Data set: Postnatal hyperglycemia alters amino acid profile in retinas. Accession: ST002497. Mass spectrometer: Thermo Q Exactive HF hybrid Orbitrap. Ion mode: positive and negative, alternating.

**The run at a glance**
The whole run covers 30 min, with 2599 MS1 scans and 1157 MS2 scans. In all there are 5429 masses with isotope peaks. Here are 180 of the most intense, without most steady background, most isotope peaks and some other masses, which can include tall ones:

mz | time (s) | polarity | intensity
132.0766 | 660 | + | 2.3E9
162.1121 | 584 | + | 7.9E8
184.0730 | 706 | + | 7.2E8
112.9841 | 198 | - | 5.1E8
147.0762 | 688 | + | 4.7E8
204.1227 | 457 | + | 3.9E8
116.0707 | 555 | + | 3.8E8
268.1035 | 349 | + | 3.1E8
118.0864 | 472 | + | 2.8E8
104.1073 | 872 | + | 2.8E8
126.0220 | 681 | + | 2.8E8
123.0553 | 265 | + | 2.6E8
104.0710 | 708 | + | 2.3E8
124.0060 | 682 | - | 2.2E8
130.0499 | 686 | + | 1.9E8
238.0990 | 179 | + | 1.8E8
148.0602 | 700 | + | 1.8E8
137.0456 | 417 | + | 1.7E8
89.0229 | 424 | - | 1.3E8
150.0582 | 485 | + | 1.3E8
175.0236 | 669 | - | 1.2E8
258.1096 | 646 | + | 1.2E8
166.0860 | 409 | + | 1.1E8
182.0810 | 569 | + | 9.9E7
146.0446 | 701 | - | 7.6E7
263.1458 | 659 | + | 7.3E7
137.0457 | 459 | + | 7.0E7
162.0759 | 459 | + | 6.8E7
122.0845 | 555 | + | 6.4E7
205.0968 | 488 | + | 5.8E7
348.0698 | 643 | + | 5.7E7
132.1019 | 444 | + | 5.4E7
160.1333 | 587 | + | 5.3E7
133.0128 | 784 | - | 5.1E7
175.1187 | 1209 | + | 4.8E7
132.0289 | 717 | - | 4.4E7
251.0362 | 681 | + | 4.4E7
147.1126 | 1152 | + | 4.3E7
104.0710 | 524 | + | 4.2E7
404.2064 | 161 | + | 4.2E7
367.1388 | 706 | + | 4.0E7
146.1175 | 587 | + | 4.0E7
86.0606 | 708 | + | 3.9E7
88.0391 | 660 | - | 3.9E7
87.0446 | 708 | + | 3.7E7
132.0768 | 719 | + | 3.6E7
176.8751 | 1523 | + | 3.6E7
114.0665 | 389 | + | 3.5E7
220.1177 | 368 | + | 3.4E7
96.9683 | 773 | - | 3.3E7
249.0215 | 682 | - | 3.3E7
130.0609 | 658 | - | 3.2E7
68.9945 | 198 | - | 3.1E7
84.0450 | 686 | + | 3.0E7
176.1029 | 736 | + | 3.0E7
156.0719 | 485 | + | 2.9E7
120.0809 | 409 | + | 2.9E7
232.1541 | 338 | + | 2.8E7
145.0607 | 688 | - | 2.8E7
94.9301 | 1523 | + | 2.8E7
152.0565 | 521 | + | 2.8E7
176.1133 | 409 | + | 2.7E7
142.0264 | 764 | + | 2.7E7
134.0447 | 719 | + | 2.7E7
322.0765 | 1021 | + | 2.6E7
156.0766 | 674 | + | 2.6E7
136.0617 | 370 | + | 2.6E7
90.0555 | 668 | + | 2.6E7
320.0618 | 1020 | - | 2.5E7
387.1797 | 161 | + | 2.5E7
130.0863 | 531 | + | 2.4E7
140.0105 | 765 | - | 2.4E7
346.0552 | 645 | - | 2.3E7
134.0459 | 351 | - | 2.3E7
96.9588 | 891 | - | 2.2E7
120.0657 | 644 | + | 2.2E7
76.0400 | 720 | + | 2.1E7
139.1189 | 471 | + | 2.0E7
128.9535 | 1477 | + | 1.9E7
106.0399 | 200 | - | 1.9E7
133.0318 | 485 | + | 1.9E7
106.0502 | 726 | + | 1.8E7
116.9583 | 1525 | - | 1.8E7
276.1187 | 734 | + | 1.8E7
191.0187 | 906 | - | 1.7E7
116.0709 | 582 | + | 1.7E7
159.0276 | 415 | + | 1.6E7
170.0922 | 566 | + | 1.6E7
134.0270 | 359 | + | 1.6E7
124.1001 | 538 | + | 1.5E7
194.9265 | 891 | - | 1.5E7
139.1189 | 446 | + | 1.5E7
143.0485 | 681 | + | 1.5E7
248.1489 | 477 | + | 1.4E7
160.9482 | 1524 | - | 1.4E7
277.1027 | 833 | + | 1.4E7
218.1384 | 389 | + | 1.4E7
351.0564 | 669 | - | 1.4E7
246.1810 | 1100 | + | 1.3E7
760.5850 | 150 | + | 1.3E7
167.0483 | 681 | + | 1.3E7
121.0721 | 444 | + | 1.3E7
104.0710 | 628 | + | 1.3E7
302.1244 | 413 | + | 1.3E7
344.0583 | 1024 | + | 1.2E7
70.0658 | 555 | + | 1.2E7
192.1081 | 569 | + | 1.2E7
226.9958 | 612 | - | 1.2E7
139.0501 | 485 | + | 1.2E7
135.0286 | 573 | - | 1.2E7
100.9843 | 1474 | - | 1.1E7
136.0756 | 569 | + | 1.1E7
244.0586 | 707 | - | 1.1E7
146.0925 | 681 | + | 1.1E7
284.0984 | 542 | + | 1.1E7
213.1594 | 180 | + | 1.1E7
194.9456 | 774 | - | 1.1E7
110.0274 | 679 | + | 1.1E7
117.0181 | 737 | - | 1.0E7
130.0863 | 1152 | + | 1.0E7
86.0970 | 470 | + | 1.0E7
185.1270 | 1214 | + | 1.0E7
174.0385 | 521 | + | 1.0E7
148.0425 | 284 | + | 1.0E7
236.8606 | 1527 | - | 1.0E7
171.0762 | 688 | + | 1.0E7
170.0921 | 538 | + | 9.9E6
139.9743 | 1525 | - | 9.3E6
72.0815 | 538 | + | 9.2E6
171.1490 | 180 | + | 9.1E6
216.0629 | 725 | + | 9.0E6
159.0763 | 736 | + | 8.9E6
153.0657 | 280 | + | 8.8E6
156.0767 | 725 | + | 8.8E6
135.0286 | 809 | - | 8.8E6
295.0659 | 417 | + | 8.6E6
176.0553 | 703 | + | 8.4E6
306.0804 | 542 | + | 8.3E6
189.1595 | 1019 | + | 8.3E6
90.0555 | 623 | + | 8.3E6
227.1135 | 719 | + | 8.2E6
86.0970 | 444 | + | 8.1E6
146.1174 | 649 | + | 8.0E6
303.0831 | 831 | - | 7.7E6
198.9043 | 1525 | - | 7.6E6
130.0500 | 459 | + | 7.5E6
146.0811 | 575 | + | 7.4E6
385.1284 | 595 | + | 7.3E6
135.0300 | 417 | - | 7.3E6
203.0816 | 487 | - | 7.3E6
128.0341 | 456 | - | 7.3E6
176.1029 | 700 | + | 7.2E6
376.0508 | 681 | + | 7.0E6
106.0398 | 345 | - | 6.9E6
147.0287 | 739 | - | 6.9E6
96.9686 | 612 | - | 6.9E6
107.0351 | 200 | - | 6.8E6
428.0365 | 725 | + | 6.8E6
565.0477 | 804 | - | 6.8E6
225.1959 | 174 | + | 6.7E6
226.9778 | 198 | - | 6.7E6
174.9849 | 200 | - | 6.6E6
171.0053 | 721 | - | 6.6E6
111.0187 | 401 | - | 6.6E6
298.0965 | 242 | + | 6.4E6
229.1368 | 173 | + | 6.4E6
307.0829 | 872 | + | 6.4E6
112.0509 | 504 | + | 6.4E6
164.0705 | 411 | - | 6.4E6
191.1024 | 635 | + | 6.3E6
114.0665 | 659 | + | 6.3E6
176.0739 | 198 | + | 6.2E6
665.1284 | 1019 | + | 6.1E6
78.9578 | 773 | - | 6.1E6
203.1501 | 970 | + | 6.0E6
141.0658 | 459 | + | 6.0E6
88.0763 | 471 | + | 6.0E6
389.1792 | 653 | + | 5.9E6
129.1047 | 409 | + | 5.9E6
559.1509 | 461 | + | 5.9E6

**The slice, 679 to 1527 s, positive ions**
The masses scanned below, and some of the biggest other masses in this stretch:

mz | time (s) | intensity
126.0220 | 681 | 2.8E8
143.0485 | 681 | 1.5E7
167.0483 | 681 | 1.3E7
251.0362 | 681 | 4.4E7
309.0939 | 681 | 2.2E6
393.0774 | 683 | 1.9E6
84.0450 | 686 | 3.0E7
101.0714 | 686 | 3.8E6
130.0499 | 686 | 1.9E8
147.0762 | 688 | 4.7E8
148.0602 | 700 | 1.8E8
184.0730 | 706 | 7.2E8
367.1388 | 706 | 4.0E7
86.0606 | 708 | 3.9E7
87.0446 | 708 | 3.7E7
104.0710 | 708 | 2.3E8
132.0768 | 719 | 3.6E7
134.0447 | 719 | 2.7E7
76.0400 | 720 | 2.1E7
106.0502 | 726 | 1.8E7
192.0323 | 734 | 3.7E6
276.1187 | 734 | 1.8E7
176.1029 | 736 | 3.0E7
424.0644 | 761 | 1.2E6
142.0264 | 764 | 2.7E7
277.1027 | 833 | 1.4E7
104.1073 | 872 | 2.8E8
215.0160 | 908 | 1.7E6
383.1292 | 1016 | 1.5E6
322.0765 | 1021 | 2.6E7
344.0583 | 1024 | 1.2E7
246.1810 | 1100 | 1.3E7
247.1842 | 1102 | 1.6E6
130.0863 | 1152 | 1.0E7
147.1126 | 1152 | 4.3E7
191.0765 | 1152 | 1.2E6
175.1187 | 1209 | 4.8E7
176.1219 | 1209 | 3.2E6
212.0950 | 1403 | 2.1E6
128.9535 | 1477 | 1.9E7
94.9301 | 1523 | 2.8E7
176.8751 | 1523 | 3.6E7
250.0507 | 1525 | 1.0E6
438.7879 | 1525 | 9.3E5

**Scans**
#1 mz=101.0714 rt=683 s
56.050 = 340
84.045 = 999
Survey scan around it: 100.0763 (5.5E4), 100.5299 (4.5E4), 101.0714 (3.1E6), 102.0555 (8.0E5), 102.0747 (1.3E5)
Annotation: Composition C4H9N2O+; not identified further.
Peaks: 56.050 C3H6N+ | 84.045 C4H6NO+

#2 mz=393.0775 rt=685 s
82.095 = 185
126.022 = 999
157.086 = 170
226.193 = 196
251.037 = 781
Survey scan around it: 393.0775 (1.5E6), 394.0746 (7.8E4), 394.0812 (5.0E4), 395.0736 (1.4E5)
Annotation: Tentative formulas, best first: C13H17N2O12+ 0.70. Top candidate: [M+H]+ of C13H16N2O12. If C13H17N2O12+: fragments: 251.037 C3H11N2O11+, 157.086 C8H13O3+. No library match.

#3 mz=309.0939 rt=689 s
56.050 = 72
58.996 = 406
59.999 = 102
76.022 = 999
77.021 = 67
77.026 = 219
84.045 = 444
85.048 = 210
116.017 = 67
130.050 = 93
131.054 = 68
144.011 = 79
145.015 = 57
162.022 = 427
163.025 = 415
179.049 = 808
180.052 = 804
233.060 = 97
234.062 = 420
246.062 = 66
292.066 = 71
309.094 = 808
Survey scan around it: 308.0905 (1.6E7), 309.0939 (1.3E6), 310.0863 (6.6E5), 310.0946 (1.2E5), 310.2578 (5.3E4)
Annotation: Precursor loses C2H5NO2 to 234.062, C5H7NO3 to 180.052. Fragments with one fitting formula: 130.050 C5H8NO3+, 84.045 C4H6NO+, 56.050 C3H6N+. Commonly read as 84.045 (glutamate or glutamine fragment), though other structures fit. Tentative formulas, best first: C11H21N2O4S2+ 0.38. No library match.

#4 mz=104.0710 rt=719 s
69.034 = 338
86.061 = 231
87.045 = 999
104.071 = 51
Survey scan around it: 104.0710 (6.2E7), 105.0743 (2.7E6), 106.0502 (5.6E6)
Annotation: [M+H]+ of C4H9NO2, probably gamma-Aminobutyric acid, NCCCC(=O)O.
Peaks: 69.034 C4H5O+ | 86.061 C4H8NO+ | 87.045 C4H7O2+ | 104.071 precursor
Structure candidates for C4H9NO2 [M+H]+, most likely first: gamma-Aminobutyric acid, NCCCC(=O)O (0.75) | not listed (0.25)

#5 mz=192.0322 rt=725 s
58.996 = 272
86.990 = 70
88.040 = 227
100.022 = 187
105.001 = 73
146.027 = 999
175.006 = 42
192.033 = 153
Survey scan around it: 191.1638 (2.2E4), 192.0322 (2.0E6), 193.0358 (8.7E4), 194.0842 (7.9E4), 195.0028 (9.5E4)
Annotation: [M+H]+ of C6H9NO4S; best candidate, uncertain: 2-methyl-1,3-thiazolidine-2,4-dicarboxylic acid, CC1(C(=O)O)NC(C(=O)O)CS1. Likely class: Carboxylic acids and derivatives.
Peaks: 58.996 C2H3S+ | 86.990 C3H3OS+ | 88.040 C3H6NO2+ | 100.022 C4H6NS+ | 105.001 C3H5O2S+ | 146.027 C5H8NO2S+ | 175.006 C6H7O4S+ | 192.033 precursor
Structure candidates for C6H9NO4S [M+H]+, most likely first: 2-methyl-1,3-thiazolidine-2,4-dicarboxylic acid, CC1(C(=O)O)NC(C(=O)O)CS1 (0.60) | 2-(carboxymethyl)-1,3-thiazolidine-4-carboxylic acid, O=C(O)CC1NC(C(=O)O)CS1 (0.06) | thiomorpholine-3,5-dicarboxylic acid, O=C(O)C1CSCC(C(=O)O)N1 (0.06) | thiomorpholine-2,5-dicarboxylic acid, O=C(O)C1CSC(C(=O)O)CN1 (0.05) | 2-methyl-1,3-thiazolidine-2,5-dicarboxylic acid, CC1(C(=O)O)NCC(C(=O)O)S1 (0.04) | not listed (0.19)

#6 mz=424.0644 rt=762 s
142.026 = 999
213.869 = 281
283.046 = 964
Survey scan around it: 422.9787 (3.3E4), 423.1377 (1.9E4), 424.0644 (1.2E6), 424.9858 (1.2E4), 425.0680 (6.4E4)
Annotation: Precursor loses C2H8NO4P to 283.046. Tentative formulas, best first: C14H19NO12P+ 0.45. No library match.

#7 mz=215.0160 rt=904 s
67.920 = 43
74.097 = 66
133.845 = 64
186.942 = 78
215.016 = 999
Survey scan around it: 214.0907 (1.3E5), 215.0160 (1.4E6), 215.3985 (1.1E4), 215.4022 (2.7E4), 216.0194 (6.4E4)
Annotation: Reads as inorganic or metal-containing ion.

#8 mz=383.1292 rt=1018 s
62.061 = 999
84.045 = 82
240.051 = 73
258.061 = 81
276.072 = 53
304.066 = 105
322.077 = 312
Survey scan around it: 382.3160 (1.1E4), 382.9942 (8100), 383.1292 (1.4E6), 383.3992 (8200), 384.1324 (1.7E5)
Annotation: Fragments with one fitting formula: 84.045 C4H6NO+, 62.061 C2H8NO+. No formula scored well. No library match.

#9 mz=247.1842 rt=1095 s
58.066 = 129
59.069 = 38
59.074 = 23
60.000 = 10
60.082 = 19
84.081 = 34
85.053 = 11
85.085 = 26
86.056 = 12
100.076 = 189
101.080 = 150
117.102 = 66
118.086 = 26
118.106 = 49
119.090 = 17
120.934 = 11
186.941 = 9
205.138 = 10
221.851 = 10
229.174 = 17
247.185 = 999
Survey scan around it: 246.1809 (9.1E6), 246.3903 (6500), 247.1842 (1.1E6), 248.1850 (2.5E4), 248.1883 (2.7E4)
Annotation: Fragments with one fitting formula: 117.102 C5H13N2O+, 100.076 C5H10NO+, 84.081 C5H10N+, 60.082 C3H10N+, 58.066 C3H8N+. Commonly read as 84.081 (lysine or pipecolate immonium), though other structures fit. No formula scored well. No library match.

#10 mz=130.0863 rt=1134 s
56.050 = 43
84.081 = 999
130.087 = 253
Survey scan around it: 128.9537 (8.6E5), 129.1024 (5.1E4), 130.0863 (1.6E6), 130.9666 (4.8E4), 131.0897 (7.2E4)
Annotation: [M+H]+ of C6H11NO2; best candidate, uncertain: Pipecolic acid, O=C(O)C1CCCCN1. Likely class: Carboxylic acids and derivatives.
Peaks: 56.050 C3H6N+ | 84.081 C5H10N+ | 130.087 precursor
Structure candidates for C6H11NO2 [M+H]+, most likely first: Pipecolic acid, O=C(O)C1CCCCN1 (0.67) | not listed (0.33)

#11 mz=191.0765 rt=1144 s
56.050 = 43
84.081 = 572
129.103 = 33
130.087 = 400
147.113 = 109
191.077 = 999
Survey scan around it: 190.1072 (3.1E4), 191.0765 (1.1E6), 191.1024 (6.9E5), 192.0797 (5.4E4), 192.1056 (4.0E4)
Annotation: No formula scored well. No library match.

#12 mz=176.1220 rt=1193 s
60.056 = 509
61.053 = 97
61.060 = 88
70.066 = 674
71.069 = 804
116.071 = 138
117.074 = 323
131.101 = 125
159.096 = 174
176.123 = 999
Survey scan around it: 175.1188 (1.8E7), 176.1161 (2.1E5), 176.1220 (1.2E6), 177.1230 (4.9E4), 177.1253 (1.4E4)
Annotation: Precursor loses NH3 to 159.096, CH3NO to 131.101. Fragments with one fitting formula: 70.066 C4H8N+. Commonly read as 70.066 (proline immonium), though other structures fit. No formula scored well. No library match.

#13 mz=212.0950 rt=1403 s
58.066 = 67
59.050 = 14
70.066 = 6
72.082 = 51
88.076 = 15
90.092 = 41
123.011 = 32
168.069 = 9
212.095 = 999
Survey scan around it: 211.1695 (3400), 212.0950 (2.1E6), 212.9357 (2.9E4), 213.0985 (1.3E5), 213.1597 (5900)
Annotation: Composition C7H18NO4S+; not identified further. Likely class: Organic sulfonic acids and derivatives.
Peaks: 58.066 C3H8N+ | 59.050 C3H7O+ | 70.066 C4H8N+ | 72.082 C4H10N+ | 88.076 C4H10NO+ | 90.092 C4H12NO+ | 123.011 C3H7O3S+ | 168.069 C5H14NO3S+ | 212.095 precursor

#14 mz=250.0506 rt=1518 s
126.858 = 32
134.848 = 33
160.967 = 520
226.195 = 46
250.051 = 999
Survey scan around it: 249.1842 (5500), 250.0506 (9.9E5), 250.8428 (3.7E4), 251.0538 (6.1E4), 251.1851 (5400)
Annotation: Reads as inorganic or metal-containing ion.

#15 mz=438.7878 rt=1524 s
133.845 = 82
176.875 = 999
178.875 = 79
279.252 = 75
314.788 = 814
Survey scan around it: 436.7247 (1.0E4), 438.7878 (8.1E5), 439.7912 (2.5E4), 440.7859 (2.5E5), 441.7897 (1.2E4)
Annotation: Reads as inorganic or metal-containing ion.

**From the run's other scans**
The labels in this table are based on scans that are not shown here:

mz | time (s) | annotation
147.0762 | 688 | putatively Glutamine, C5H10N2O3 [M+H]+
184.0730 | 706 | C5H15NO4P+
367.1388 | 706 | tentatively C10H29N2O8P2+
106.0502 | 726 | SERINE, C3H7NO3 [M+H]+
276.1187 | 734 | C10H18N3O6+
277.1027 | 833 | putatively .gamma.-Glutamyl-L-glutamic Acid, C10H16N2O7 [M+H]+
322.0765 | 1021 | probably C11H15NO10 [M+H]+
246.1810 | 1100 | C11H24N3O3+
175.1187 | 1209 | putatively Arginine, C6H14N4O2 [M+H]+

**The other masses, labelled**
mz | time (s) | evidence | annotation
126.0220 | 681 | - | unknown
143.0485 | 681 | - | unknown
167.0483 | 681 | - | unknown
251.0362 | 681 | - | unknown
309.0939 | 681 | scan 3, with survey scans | probably an isotope peak of 308.0906
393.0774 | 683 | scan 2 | unknown
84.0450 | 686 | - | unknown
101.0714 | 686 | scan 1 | C4H9N2O+
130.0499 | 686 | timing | probably [M+H-NH3]+ of the molecule that gives 147.0762 (putatively Glutamine)
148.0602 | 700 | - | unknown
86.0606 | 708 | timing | probably [M+H-H2O]+ of the molecule that gives 104.0710 (likely gamma-Aminobutyric acid)
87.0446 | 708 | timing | probably [M+H-NH3]+ of the molecule that gives 104.0710 (likely gamma-Aminobutyric acid)
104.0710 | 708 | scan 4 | likely gamma-Aminobutyric acid, C4H9NO2 [M+H]+
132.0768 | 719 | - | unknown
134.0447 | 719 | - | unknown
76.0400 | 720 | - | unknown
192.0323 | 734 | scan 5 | tentatively 2-methyl-1,3-thiazolidine-2,4-dicarboxylic acid, C6H9NO4S [M+H]+
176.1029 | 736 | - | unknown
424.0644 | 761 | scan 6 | unknown
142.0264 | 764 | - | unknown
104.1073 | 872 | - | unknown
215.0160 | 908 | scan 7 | probably an inorganic or metal-containing ion
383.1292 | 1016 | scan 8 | unknown
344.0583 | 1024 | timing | probably [M+Na]+ of the molecule that gives 322.0765 (C11H15NO10)
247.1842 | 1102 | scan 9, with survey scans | probably an isotope peak of 246.1810
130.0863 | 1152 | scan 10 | tentatively Pipecolic acid, C6H11NO2 [M+H]+
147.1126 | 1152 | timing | probably [M+NH4]+ of the molecule that gives 130.0863 (tentatively Pipecolic acid)
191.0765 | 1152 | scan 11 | unknown
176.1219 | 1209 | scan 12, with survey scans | probably an isotope peak of 175.1187
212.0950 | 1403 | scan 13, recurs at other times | C7H18NO4S+ (perhaps background, or a peak's tail)
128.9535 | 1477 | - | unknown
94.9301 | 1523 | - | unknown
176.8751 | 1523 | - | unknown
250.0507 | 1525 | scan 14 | probably an inorganic or metal-containing ion
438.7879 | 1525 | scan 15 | probably an inorganic or metal-containing ion

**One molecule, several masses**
- At 688 s, 2 masses probably come from one molecule, putatively Glutamine (C5H10N2O3): 147.0762 [M+H]+ and 130.0499 [M+H-NH3]+.
- At 708 s, 3 masses probably come from one molecule, likely gamma-Aminobutyric acid (C4H9NO2): 104.0710 [M+H]+, 86.0606 [M+H-H2O]+ and 87.0446 [M+H-NH3]+.
- At 1021 s, 2 masses probably come from one molecule, C11H15NO10: 322.0765 [M+H]+ and 344.0583 [M+Na]+.
- At 1152 s, 2 masses probably come from one molecule, tentatively Pipecolic acid (C6H11NO2): 130.0863 [M+H]+ and 147.1126 [M+NH4]+.